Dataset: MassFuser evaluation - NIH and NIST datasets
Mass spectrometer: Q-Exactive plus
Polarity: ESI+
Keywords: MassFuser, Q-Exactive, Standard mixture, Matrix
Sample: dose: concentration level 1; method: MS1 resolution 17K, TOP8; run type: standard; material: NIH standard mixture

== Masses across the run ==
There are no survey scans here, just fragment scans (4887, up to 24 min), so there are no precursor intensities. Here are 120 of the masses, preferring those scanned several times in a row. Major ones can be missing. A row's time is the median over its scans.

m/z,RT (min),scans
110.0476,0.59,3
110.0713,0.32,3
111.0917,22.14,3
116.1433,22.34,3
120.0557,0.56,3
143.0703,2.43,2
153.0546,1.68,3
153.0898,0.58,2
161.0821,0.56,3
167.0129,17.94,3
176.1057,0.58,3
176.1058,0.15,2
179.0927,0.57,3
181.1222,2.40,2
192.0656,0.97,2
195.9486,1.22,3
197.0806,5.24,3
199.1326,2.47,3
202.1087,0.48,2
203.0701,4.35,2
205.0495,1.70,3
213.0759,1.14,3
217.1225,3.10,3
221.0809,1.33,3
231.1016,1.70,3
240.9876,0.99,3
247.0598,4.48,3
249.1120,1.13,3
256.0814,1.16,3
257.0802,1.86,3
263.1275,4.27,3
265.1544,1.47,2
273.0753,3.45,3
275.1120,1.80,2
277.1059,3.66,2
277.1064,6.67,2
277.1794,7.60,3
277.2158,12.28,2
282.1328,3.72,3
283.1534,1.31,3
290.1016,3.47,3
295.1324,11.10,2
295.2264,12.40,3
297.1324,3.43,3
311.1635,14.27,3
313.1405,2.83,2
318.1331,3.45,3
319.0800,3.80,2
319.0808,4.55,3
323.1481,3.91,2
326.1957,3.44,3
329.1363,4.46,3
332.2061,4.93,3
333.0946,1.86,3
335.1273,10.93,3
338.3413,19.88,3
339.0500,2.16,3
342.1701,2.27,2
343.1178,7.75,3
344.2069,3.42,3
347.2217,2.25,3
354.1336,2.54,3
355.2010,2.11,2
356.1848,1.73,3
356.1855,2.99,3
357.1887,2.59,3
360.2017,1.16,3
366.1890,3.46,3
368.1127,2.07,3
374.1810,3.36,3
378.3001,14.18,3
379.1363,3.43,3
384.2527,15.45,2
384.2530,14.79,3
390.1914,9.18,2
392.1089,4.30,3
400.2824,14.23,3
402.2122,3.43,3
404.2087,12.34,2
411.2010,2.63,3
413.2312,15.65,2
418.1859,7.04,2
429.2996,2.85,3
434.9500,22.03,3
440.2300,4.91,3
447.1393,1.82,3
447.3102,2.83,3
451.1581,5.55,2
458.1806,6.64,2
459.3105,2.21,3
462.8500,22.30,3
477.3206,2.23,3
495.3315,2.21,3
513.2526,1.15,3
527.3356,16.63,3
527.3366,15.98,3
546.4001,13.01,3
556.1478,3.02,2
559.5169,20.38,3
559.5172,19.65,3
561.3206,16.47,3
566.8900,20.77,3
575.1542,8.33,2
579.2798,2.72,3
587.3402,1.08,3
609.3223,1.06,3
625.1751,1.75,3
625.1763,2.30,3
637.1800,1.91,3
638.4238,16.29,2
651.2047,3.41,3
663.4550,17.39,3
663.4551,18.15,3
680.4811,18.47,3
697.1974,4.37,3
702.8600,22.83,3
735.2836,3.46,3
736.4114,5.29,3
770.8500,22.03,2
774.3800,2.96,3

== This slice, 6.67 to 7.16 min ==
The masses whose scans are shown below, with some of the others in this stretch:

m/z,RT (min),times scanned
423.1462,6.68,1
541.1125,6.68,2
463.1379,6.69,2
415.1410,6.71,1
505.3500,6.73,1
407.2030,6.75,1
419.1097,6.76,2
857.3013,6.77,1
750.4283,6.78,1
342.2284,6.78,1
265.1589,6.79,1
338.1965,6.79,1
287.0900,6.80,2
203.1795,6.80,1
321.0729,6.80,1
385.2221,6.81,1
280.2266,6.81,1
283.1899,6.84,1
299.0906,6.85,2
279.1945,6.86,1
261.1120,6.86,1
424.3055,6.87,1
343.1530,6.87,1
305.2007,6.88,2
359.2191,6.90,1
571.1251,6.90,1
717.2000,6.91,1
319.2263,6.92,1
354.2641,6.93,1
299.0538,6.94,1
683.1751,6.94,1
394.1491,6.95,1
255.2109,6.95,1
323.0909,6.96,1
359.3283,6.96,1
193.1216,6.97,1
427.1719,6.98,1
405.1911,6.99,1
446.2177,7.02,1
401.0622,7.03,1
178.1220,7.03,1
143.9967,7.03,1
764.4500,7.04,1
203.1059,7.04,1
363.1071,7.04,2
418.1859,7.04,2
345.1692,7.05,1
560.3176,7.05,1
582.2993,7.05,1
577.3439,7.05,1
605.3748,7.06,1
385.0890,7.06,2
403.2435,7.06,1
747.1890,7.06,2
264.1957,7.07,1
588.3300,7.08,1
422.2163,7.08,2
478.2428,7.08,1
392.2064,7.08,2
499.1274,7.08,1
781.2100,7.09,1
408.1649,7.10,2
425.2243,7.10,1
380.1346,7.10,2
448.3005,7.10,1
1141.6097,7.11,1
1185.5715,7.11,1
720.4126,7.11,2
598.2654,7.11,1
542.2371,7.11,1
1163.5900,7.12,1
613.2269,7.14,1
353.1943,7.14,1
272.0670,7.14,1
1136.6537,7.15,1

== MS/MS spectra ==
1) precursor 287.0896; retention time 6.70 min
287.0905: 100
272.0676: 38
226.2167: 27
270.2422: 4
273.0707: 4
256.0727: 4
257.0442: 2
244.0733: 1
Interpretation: Likely formula C16H14O5 ([M+H]+, ion C16H15O5+). This scan alone may not settle the call.
Annotated peaks:
256.0727: C15H12O4+•
257.0442: C14H9O5+ loss of C2H6
272.0676: C15H12O5+•
287.0905: C16H15O5+ precursor

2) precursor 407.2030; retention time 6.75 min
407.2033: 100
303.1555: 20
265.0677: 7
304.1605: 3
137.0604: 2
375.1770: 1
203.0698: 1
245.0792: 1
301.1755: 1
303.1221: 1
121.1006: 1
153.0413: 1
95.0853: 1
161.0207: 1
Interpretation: Likely formula C20H32O7 ([M+Na]+, ion C20H32NaO7+).
Annotated peaks:
95.0853: C7H11+
121.1006: C9H13+
137.0604: C8H9O2+
203.0698: C12H11O3+
245.0792: C12H14NaO4+ loss of C8H18O3
265.0677: C11H14NaO6+ loss of C9H18O
303.1555: C16H24NaO4+ loss of C4H8O3
375.1770: C19H28NaO6+ loss of CH4O
407.2033: C20H32NaO7+ precursor

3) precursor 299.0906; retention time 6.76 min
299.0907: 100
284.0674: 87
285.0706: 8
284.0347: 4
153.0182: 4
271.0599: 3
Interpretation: Best ion formula, uncertain: C17H15O5+. This scan alone may not settle the call.
Possible structures for C17H14O5 [M+H]+ (probability):
Apigenin dimethyl ether, COc1ccc(-c2cc(=O)c3c(O)cc(OC)cc3o2)cc1 17%
Alfalone, COc1ccc(-c2coc3cc(OC)c(O)cc3c2=O)cc1 3%
Afrormosin, COc1ccc(-c2coc3cc(O)c(OC)cc3c2=O)cc1 3%
COc1ccc(-c2coc3cc(OC)cc(O)c3c2=O)cc1 3%
not listed 74%
Annotated peaks:
153.0182: C7H5O4+ loss of C10H10O
284.0674: C16H12O5+•
299.0907: C17H15O5+ precursor

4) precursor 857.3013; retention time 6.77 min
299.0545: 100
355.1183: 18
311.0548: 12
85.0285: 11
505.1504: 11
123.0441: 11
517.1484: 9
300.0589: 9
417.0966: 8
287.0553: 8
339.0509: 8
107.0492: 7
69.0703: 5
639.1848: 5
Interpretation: Likely formula C46H48O16 ([M+H]+, ion C46H49O16+).
Annotated peaks:
69.0703: C5H9+
85.0285: C4H5O2+
107.0492: C7H7O+
123.0441: C7H7O2+
287.0553: C15H11O6+
299.0545: C16H11O6+
311.0548: C17H11O6+
339.0509: C18H11O7+
355.1183: C20H19O6+
417.0966: C24H17O7+
505.1504: C28H25O9+
517.1484: C29H25O9+
639.1848: C36H31O11+

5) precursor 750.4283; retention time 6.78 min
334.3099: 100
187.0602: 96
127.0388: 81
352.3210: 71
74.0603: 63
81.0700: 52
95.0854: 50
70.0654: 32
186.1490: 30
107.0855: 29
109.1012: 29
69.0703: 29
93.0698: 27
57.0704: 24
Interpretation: Best ion formula, uncertain: C36H64NO15+.
Annotated peaks:
57.0704: C4H9+
69.0703: C5H9+
70.0654: C4H8N+
74.0603: C3H8NO+
81.0700: C6H9+
93.0698: C7H9+
95.0854: C7H11+
107.0855: C8H11+
109.1012: C8H13+
127.0388: C6H7O3+
186.1490: C10H20NO2+
187.0602: C8H11O5+
334.3099: C22H40NO+
352.3210: C22H42NO2+

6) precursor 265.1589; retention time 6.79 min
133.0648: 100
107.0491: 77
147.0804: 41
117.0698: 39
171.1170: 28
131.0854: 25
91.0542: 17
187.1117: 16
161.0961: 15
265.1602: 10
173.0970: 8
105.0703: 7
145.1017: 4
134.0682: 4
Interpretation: Composition C19H21O+; not identified further.
Annotated peaks:
91.0542: C7H7+ loss of C12H14O
105.0703: C8H9+ loss of C11H12O
107.0491: C7H7O+ loss of C12H14
117.0698: C9H9+ loss of C10H12O
131.0854: C10H11+ loss of C9H10O
133.0648: C9H9O+ loss of C10H12
147.0804: C10H11O+ loss of C9H10
161.0961: C11H13O+ loss of C8H8
171.1170: C13H15+ loss of C6H6O
173.0970: C12H13O+ loss of C7H8
187.1117: C13H15O+ loss of C6H6
265.1602: C19H21O+ precursor

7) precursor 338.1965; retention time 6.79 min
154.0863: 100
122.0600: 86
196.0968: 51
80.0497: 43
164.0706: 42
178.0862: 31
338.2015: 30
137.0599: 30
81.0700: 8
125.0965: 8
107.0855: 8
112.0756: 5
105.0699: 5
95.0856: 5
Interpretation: Composition C18H28NO5+; not identified further.
Annotated peaks:
80.0497: C5H6N+
81.0700: C6H9+
95.0856: C7H11+
105.0699: C8H9+
107.0855: C8H11+
112.0756: C6H10NO+
122.0600: C7H8NO+
125.0965: C8H13O+
137.0599: C8H9O2+
154.0863: C8H12NO2+ loss of C10H16O3
164.0706: C9H10NO2+ loss of C9H18O3
178.0862: C10H12NO2+ loss of C8H16O3
196.0968: C10H14NO3+ loss of C8H14O2

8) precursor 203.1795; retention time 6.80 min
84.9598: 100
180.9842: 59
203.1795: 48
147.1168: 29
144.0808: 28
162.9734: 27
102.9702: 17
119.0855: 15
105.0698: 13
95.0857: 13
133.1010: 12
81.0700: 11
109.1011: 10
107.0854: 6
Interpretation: Best ion formula, uncertain: C15H23+. This spectrum alone may not be enough to confirm it. Some main peaks are unassigned, so the spectrum may be mixed.

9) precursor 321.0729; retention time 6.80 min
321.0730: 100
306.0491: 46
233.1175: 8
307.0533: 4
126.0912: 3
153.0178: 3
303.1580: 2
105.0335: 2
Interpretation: Likely formula C17H14O5 ([M+Na]+, ion C17H14NaO5+).
Annotated peaks:
105.0335: C7H5O+
153.0178: C7H5O4+ loss of C10H9NaO
306.0491: C16H11NaO5+•
321.0730: C17H14NaO5+ precursor

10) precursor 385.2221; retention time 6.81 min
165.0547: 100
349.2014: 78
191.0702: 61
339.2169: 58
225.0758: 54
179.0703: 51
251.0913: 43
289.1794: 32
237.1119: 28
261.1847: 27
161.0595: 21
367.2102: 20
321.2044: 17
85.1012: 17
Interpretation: Elutes with scan 2, and together they fit one molecule, C20H32O7, as [M+Na]+ there and [M+H]+ here. So this ion is probably C20H33O7+.
Annotated peaks:
85.1012: C6H13+
161.0595: C10H9O2+
165.0547: C9H9O3+
179.0703: C10H11O3+
191.0702: C11H11O3+
225.0758: C11H13O5+ loss of C9H20O2
237.1119: C13H17O4+ loss of C7H16O3
261.1847: C17H25O2+ loss of C3H8O5
289.1794: C18H25O3+
321.2044: C19H29O4+ loss of CH2O2 + H2O
339.2169: C19H31O5+ loss of CH2O2
349.2014: C20H29O5+ loss of 2 H2O
367.2102: C20H31O6+ loss of H2O

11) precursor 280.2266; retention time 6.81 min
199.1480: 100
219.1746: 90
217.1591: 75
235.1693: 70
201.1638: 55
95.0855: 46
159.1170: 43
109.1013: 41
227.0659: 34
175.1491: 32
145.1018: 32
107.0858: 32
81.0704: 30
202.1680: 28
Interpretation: Precursor loses C2H7N to 235.1693. Ranked ion formulas (unconfirmed): C17H30NO2+, score 0.72. If right, neutral C17H29NO2, [M+H]+. Assuming C17H30NO2+: fragments: 235.1693 C15H23O2+, 219.1746 C15H23O+, 217.1591 C15H21O+, 201.1638 C15H21+, 199.1480 C15H19+, 175.1491 C13H19+, 145.1018 C11H13+, 109.1013 C8H13+, 107.0858 C8H11+, 95.0855 C7H11+, 81.0704 C6H9+. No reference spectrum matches. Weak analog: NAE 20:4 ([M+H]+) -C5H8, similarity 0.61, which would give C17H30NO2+.

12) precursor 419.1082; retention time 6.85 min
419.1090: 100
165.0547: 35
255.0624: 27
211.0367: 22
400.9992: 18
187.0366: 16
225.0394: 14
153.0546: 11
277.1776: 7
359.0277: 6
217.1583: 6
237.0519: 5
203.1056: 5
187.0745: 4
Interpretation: Best ion formula, uncertain: C22H20NaO7+. This scan alone may not settle the call.
Annotated peaks:
153.0546: C8H9O3+
165.0547: C9H9O3+
187.0366: C9H8NaO3+
187.0745: C12H11O2+
203.1056: C13H15O2+
211.0367: C11H8NaO3+
225.0394: C10H9O6+ loss of C12H11NaO
237.0519: C13H10NaO3+ loss of C9H10O4
255.0624: C13H12NaO4+ loss of C9H8O3
419.1090: C22H20NaO7+ precursor

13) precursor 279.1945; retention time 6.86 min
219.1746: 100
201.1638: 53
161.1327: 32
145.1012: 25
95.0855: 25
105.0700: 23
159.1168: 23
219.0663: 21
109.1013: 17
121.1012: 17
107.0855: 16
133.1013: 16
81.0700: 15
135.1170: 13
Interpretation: Composition C17H27O3+; not identified further.
Annotated peaks:
81.0700: C6H9+ loss of C11H18O3
95.0855: C7H11+ loss of C10H16O3
105.0700: C8H9+ loss of C9H18O3
107.0855: C8H11+ loss of C9H16O3
109.1013: C8H13+ loss of C9H14O3
121.1012: C9H13+ loss of C8H14O3
133.1013: C10H13+ loss of C7H14O3
135.1170: C10H15+ loss of C7H12O3
145.1012: C11H13+ loss of C6H14O3
159.1168: C12H15+ loss of C5H12O3
161.1327: C12H17+ loss of C5H10O3
201.1638: C15H21+ loss of C2H6O3
219.1746: C15H23O+ loss of C2H4O2

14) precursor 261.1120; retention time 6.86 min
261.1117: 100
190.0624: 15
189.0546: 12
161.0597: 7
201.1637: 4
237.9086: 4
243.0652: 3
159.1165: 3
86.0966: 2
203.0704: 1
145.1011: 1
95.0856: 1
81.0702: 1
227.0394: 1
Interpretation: Small ions: 159.1165 C12H15+, 145.1011 C11H13+, 95.0856 C7H11+, 86.0966 C5H12N+, 81.0702 C6H9+. Commonly read as 86.0966 (leucine or isoleucine immonium), though other structures fit. No confident formula. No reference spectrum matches.

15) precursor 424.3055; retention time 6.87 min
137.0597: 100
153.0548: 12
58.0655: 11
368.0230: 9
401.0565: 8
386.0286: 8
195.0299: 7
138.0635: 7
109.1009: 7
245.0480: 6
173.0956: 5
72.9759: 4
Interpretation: Composition C24H42NO5+; not identified further.
Annotated peaks:
109.1009: C8H13+
137.0597: C8H9O2+
153.0548: C8H9O3+
173.0956: C12H13O+
195.0299: C9H7O5+

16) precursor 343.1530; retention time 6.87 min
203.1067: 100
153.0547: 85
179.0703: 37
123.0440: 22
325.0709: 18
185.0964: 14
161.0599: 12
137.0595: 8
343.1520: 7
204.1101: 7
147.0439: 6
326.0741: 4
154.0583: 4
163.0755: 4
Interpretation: Composition C20H23O5+; not identified further.
Annotated peaks:
123.0440: C7H7O2+
137.0595: C8H9O2+
147.0439: C9H7O2+ loss of C11H16O3
153.0547: C8H9O3+ loss of C12H14O2
161.0599: C10H9O2+ loss of C10H14O3
163.0755: C10H11O2+ loss of C10H12O3
179.0703: C10H11O3+ loss of C10H12O2
185.0964: C13H13O+ loss of C7H10O4
203.1067: C13H15O2+ loss of C7H8O3
343.1520: C20H23O5+ precursor

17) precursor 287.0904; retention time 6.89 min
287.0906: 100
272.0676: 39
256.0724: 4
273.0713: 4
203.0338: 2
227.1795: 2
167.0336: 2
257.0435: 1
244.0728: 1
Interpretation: Likely formula C16H14O5 ([M+H]+, ion C16H15O5+).
Annotated peaks:
203.0338: C11H7O4+ loss of C5H8O
256.0724: C15H12O4+•
272.0676: C15H12O5+•
287.0906: C16H15O5+ precursor

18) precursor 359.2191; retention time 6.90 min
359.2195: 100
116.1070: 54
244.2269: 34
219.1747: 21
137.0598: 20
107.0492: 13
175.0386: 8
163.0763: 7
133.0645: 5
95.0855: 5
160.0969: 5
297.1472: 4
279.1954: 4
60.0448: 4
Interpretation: Composition C20H32NaO4+; not identified further. This ion alone may not settle the call.

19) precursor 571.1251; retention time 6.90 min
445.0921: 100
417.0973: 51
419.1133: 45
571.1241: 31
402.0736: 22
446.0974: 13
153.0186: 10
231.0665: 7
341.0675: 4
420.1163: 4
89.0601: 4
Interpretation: Likely formula C31H22O11 ([M+H]+, ion C31H23O11+).
Possible structures for C31H22O11 [M+H]+ (probability):
COc1cc(-c2cc(=O)c3c(O)cc(O)c(C4C(=O)c5c(O)cc(O)cc5OC4c4ccc(O)cc4)c3o2)ccc1O 25%
COc1ccc(-c2cc(=O)c3c(O)cc(O)c(C4C(=O)c5c(O)cc(O)cc5OC4c4ccc(O)cc4)c3o2)cc1O 16%
not listed 59%
Annotated peaks:
153.0186: C7H5O4+
231.0665: C13H11O4+
341.0675: C18H13O7+
402.0736: C23H14O7+•
417.0973: C24H17O7+ loss of C7H6O4
419.1133: C24H19O7+ loss of C7H4O4
445.0921: C25H17O8+ loss of C6H6O3
571.1241: C31H23O11+ precursor

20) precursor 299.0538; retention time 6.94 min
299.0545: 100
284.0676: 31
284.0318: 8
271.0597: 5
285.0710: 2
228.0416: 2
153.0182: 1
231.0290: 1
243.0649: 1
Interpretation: Best ion formula, uncertain: C16H11O6+.

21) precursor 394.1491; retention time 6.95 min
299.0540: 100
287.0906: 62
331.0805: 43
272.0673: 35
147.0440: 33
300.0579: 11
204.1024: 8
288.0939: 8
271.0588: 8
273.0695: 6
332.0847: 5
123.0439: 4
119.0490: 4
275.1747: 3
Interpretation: [M+NH4]+ of C19H20O8; best candidate, uncertain: Ethyl Asterrate, CCOC(=O)c1c(O)cc(C)cc1Oc1c(OC)cc(O)cc1C(=O)OC.
Possible structures for C19H20O8 [M+NH4]+ (probability):
Ethyl Asterrate, CCOC(=O)c1c(O)cc(C)cc1Oc1c(OC)cc(O)cc1C(=O)OC 50%
Pestalotione D, CCOC(=O)c1c(O)cc(C)cc1Oc1c(O)cc(OC)cc1C(=O)OC 9%
Pestalotether F, CCOC(=O)c1c(O)cc(C)cc1Oc1cc(OC)cc(C(=O)OC)c1O 4%
not listed 37%
Annotated peaks:
123.0439: C7H7O2+
147.0440: C9H7O2+
204.1024: C12H14NO2+ loss of C7H10O6
272.0673: C15H12O5+•
287.0906: C16H15O5+ loss of C3H9NO3
299.0540: C16H11O6+
331.0805: C17H15O7+

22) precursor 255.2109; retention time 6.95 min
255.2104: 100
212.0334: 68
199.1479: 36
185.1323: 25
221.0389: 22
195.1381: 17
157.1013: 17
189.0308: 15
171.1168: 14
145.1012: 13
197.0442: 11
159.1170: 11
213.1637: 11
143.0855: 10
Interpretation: Composition C19H27+; not identified further. This scan alone may not settle the call.
Annotated peaks:
143.0855: C11H11+ loss of C8H16
145.1012: C11H13+ loss of C8H14
157.1013: C12H13+ loss of C7H14
159.1170: C12H15+ loss of C7H12
171.1168: C13H15+ loss of C6H12
185.1323: C14H17+ loss of C5H10
199.1479: C15H19+ loss of C4H8
213.1637: C16H21+ loss of C3H6
255.2104: C19H27+ precursor

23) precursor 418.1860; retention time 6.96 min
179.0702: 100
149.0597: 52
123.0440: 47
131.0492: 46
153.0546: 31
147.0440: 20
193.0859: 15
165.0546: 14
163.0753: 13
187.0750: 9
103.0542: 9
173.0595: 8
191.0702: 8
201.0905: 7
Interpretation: Likely formula C22H24O7 ([M+NH4]+, ion C22H28NO7+).
Annotated peaks:
103.0542: C8H7+
123.0440: C7H7O2+
131.0492: C9H7O+
147.0440: C9H7O2+
149.0597: C9H9O2+
153.0546: C8H9O3+
163.0753: C10H11O2+
165.0546: C9H9O3+
173.0595: C11H9O2+
179.0702: C10H11O3+
187.0750: C12H11O2+
191.0702: C11H11O3+
193.0859: C11H13O3+
201.0905: C13H13O2+

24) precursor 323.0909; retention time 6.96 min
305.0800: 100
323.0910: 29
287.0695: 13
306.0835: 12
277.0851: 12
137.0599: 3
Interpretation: Likely formula C19H14O5 ([M+H]+, ion C19H15O5+).
Possible structures for C19H14O5 [M+H]+ (probability):
1-acetyl-4-hydroxy-2-(2-oxopropyl)anthracene-9,10-dione, CC(=O)Cc1cc(O)c2c(c1C(C)=O)C(=O)c1ccccc1C2=O 17%
Tetrangomycin, CC1(O)CC(=O)c2c(ccc3c2C(=O)c2cccc(O)c2C3=O)C1 16%
CC1(O)CCc2c(ccc3c2C(=O)c2cccc(O)c2C3=O)C1=O 12%
O=C1c2ccc3c(c2C(=O)c2cccc(O)c21)C(=O)CC(CO)C3 5%
not listed 50%
Annotated peaks:
277.0851: C18H13O3+ loss of CH2O2
287.0695: C19H11O3+ loss of 2 H2O
305.0800: C19H13O4+ loss of H2O
323.0910: C19H15O5+ precursor

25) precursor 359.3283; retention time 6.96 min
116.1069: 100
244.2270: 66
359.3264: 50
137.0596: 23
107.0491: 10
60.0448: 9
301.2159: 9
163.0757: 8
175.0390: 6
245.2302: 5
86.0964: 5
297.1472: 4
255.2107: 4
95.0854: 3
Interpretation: Small ions: 60.0448 C2H6NO+. Ranked ion formulas (unconfirmed): C20H43N2O3+, score 0.08. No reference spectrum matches.

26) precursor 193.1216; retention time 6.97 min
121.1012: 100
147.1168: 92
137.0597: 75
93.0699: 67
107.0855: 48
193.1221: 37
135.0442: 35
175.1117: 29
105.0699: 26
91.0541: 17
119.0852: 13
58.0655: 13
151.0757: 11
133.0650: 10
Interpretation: [M+H]+ of C12H16O2; best candidate, uncertain: Senkyunolide A, CCCCC1OC(=O)C2=C1CCC=C2.
Possible structures for C12H16O2 [M+H]+ (probability):
Senkyunolide A, CCCCC1OC(=O)C2=C1CCC=C2 55%
not listed 45%
Annotated peaks:
91.0541: C7H7+ loss of C5H10O2
93.0699: C7H9+ loss of C5H8O2
105.0699: C8H9+ loss of C4H8O2
107.0855: C8H11+ loss of C4H6O2
119.0852: C9H11+ loss of C3H6O2
121.1012: C9H13+ loss of C3H4O2
133.0650: C9H9O+ loss of C3H8O
135.0442: C8H7O2+ loss of C4H10
137.0597: C8H9O2+ loss of C4H8
147.1168: C11H15+ loss of CH2O2
151.0757: C9H11O2+ loss of C3H6
175.1117: C12H15O+ loss of H2O
193.1221: C12H17O2+ precursor

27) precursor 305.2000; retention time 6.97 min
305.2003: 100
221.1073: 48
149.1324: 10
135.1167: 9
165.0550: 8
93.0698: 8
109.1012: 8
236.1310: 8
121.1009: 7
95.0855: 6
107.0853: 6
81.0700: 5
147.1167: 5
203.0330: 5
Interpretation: Small ions: 149.1324 C11H17+, 147.1167 C11H15+, 135.1167 C10H15+, 121.1009 C9H13+, 109.1012 C8H13+, 107.0853 C8H11+, 95.0855 C7H11+, 93.0698 C7H9+, 81.0700 C6H9+. Ranked ion formulas (unconfirmed): C21H25N2+, score 0.20. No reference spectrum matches.

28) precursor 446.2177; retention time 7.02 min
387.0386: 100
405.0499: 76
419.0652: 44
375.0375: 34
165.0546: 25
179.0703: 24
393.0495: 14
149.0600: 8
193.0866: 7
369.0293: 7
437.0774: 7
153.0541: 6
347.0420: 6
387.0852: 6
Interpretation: Composition C24H32NO7+; not identified further. This ion alone may not settle the call. Some main peaks are unassigned, so the spectrum may be mixed.

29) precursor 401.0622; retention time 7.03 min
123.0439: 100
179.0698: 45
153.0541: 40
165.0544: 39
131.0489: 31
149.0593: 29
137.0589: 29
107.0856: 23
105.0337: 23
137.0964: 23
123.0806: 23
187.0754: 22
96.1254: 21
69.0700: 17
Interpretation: Small ions: 137.0964 C9H13O+, 123.0806 C8H11O+, 107.0856 C8H11+, 69.0700 C5H9+. Ranked ion formulas (unconfirmed): C18H13N2O9+, score 0.27; C19H17N2O4S2+, score 0.12. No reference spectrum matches.

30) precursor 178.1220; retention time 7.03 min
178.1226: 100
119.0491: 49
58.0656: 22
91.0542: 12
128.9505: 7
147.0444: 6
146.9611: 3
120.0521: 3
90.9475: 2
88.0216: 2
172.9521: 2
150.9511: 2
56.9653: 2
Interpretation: Tentatively trimethyl(phenacyl)azanium, C[N+](C)(C)CC(=O)c1ccccc1 or a related isomer (C11H16NO, [M]+).
Possible structures for C11H16NO [M]+ (probability):
trimethyl(phenacyl)azanium, C[N+](C)(C)CC(=O)c1ccccc1 43%
not listed 57%
Annotated peaks:
58.0656: C3H8N+ loss of C8H8O
91.0542: C7H7+ loss of C4H9NO
119.0491: C8H7O+ loss of C3H9N
178.1226: C11H16NO+ precursor

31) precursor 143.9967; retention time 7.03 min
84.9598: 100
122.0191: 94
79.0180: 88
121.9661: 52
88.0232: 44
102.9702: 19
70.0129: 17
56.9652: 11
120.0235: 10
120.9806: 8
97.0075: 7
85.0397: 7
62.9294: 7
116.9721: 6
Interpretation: Small ions: 79.0180 C5H3O+. No confident formula. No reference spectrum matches.

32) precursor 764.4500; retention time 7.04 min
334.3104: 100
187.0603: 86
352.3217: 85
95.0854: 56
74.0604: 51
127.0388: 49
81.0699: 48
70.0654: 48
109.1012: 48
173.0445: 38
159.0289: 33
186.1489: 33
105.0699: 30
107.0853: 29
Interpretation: Best ion formula, uncertain: C43H67KNO8+.
Annotated peaks:
70.0654: C4H8N+
74.0604: C3H8NO+
81.0699: C6H9+
95.0854: C7H11+
105.0699: C8H9+
107.0853: C8H11+
109.1012: C8H13+
127.0388: C6H7O3+
159.0289: C6H7O5+
173.0445: C7H9O5+
186.1489: C10H20NO2+
187.0603: C8H11O5+
334.3104: C22H40NO+
352.3217: C22H42NO2+

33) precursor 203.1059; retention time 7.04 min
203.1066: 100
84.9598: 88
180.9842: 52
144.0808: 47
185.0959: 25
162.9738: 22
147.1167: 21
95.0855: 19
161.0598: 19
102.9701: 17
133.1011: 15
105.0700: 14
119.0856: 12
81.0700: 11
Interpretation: Best ion formula, uncertain: C13H15O2+. This spectrum alone may not be enough to confirm it.

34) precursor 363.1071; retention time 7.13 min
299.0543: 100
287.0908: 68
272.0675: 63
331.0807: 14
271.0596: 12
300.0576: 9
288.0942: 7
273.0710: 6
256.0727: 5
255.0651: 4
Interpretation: [M+H]+, C18H18O8, COC(=O)c1c(O)cc(C)cc1Oc1c(OC)cc(O)cc1C(=O)OC, methyl asterrate [level 2].
Annotated peaks:
255.0651: C15H11O4+ loss of C3H8O4
271.0596: C15H11O5+ loss of C3H8O3
272.0675: C15H12O5+•
287.0908: C16H15O5+ loss of C2H4O3
299.0543: C16H11O6+
331.0807: C17H15O7+ loss of CH4O

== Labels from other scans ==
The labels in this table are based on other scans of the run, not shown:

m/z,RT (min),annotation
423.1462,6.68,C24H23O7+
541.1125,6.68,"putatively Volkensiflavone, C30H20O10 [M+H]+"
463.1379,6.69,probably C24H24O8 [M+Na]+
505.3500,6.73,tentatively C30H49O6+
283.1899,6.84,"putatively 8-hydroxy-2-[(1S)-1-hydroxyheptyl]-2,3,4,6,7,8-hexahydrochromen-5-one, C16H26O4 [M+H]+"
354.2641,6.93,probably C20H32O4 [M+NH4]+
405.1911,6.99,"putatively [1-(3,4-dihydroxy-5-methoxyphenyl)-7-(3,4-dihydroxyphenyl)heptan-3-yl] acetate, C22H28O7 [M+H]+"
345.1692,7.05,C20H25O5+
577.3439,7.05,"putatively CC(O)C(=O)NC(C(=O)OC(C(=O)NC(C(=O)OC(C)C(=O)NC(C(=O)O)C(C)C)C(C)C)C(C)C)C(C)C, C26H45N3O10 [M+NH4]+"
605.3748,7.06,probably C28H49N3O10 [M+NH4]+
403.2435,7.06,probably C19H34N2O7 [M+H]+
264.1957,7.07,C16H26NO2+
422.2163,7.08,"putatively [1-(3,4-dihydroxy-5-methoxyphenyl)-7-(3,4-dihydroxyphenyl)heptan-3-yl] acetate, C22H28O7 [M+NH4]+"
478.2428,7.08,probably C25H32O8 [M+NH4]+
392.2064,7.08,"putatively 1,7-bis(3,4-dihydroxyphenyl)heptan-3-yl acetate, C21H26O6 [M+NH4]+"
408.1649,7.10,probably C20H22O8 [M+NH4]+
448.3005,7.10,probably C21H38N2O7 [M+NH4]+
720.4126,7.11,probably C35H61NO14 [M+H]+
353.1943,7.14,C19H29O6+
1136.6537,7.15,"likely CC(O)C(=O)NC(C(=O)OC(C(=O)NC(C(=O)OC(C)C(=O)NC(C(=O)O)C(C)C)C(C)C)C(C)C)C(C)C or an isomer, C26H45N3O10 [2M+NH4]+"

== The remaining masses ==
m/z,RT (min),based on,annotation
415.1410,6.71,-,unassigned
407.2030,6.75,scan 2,probably C20H32O7 [M+Na]+
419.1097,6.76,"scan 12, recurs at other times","tentatively C22H20NaO7+ (perhaps background, or a peak's tail)"
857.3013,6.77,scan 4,probably C46H48O16 [M+H]+
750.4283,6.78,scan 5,tentatively C36H64NO15+
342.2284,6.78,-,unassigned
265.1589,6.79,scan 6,C19H21O+
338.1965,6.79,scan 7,C18H28NO5+
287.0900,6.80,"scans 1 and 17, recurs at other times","probably C16H14O5 [M+H]+ (perhaps background, or a peak's tail)"
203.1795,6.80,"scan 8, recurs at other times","tentatively C15H23+ (the spectrum may be mixed) (perhaps background, or a peak's tail)"
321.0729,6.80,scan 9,probably C17H14O5 [M+Na]+
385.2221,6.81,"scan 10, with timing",probably [M+H]+ of the molecule that gives 407.2030 (C20H32O7)
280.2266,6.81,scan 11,unassigned
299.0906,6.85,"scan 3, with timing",probably [M+H]+ of the molecule that gives 321.0729 (C17H14O5)
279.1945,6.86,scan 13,C17H27O3+
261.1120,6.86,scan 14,unassigned
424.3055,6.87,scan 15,C24H42NO5+
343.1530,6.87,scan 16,C20H23O5+
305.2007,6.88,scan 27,unassigned
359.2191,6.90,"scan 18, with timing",probably [M+Na]+ of the molecule that gives 354.2641 (C20H32O4)
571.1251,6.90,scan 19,probably C31H22O11 [M+H]+
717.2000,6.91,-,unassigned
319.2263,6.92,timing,probably [M+H-H2O]+ of the molecule that gives 354.2641 (C20H32O4)
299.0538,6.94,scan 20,tentatively C16H11O6+
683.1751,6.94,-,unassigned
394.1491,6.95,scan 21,"tentatively Ethyl Asterrate, C19H20O8 [M+NH4]+"
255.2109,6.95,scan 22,probably C19H27+
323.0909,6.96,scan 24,probably C19H14O5 [M+H]+
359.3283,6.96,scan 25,unassigned
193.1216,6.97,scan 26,"tentatively Senkyunolide A, C12H16O2 [M+H]+"
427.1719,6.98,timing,probably [M+Na]+ of the molecule that gives 405.1911 (C22H28O7)
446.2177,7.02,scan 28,probably C24H32NO7+ (the spectrum may be mixed)
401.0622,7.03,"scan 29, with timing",probably [M+K]+ of the molecule that gives 363.1071 (putatively methyl asterrate)
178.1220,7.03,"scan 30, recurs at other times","tentatively trimethyl(phenacyl)azanium or an isomer, C11H16NO [M]+ (perhaps background, or a peak's tail)"
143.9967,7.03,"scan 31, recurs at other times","unassigned (perhaps background, or a peak's tail)"
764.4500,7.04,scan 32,tentatively C43H67KNO8+
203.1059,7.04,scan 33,tentatively C13H15O2+
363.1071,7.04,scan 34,"putatively methyl asterrate, C18H18O8 [M+H]+"
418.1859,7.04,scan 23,probably C22H24O7 [M+NH4]+
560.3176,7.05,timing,probably [M+H]+ of the molecule that gives 577.3439 (C26H45N3O10)
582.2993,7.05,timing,probably [M+Na]+ of the molecule that gives 577.3439 (C26H45N3O10)
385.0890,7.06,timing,probably [M+Na]+ of the molecule that gives 363.1071 (putatively methyl asterrate)
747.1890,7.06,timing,probably [2M+Na]+ of the molecule that gives 363.1071 (putatively methyl asterrate)
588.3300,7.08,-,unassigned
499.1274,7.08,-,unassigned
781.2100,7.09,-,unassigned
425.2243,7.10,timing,probably [M+Na]+ of the molecule that gives 403.2435 (C19H34N2O7)
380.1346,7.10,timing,probably [M+NH4]+ of the molecule that gives 363.1071 (putatively methyl asterrate)
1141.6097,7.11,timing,probably [2M+Na]+ of the molecule that gives 577.3439 (C26H45N3O10)
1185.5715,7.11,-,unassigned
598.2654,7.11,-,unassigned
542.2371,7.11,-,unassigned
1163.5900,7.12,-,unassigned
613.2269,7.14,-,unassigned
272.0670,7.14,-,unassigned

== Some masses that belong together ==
- At 6.75 min, 2 masses probably come from one molecule, C20H32O7: 407.2030 [M+Na]+ and 385.2221 [M+H]+.
- At 6.80 min, 2 masses probably come from one molecule, C17H14O5: 321.0729 [M+Na]+ and 299.0906 [M+H]+.
- At 6.93 min, 3 masses probably come from one molecule, C20H32O4: 354.2641 [M+NH4]+, 359.2191 [M+Na]+ and 319.2263 [M+H-H2O]+.
- At 6.99 min, 2 masses probably come from one molecule, putatively [1-(3,4-dihydroxy-5-methoxyphenyl)-7-(3,4-dihydroxyphenyl)heptan-3-yl] acetate (C22H28O7): 405.1911 [M+H]+ and 427.1719 [M+Na]+.
- At 7.04 min, 5 masses probably come from one molecule, putatively methyl asterrate (C18H18O8): 363.1071 [M+H]+, 385.0890 [M+Na]+, 380.1346 [M+NH4]+, 401.0622 [M+K]+ and 747.1890 [2M+Na]+.
- At 7.05 min, 4 masses probably come from one molecule, putatively CC(O)C(=O)NC(C(=O)OC(C(=O)NC(C(=O)OC(C)C(=O)NC(C(=O)O)C(C)C)C(C)C)C(C)C)C(C)C (C26H45N3O10): 577.3439 [M+NH4]+, 560.3176 [M+H]+, 582.2993 [M+Na]+ and 1141.6097 [2M+Na]+.
- At 7.06 min, 2 masses probably come from one molecule, C19H34N2O7: 403.2435 [M+H]+ and 425.2243 [M+Na]+.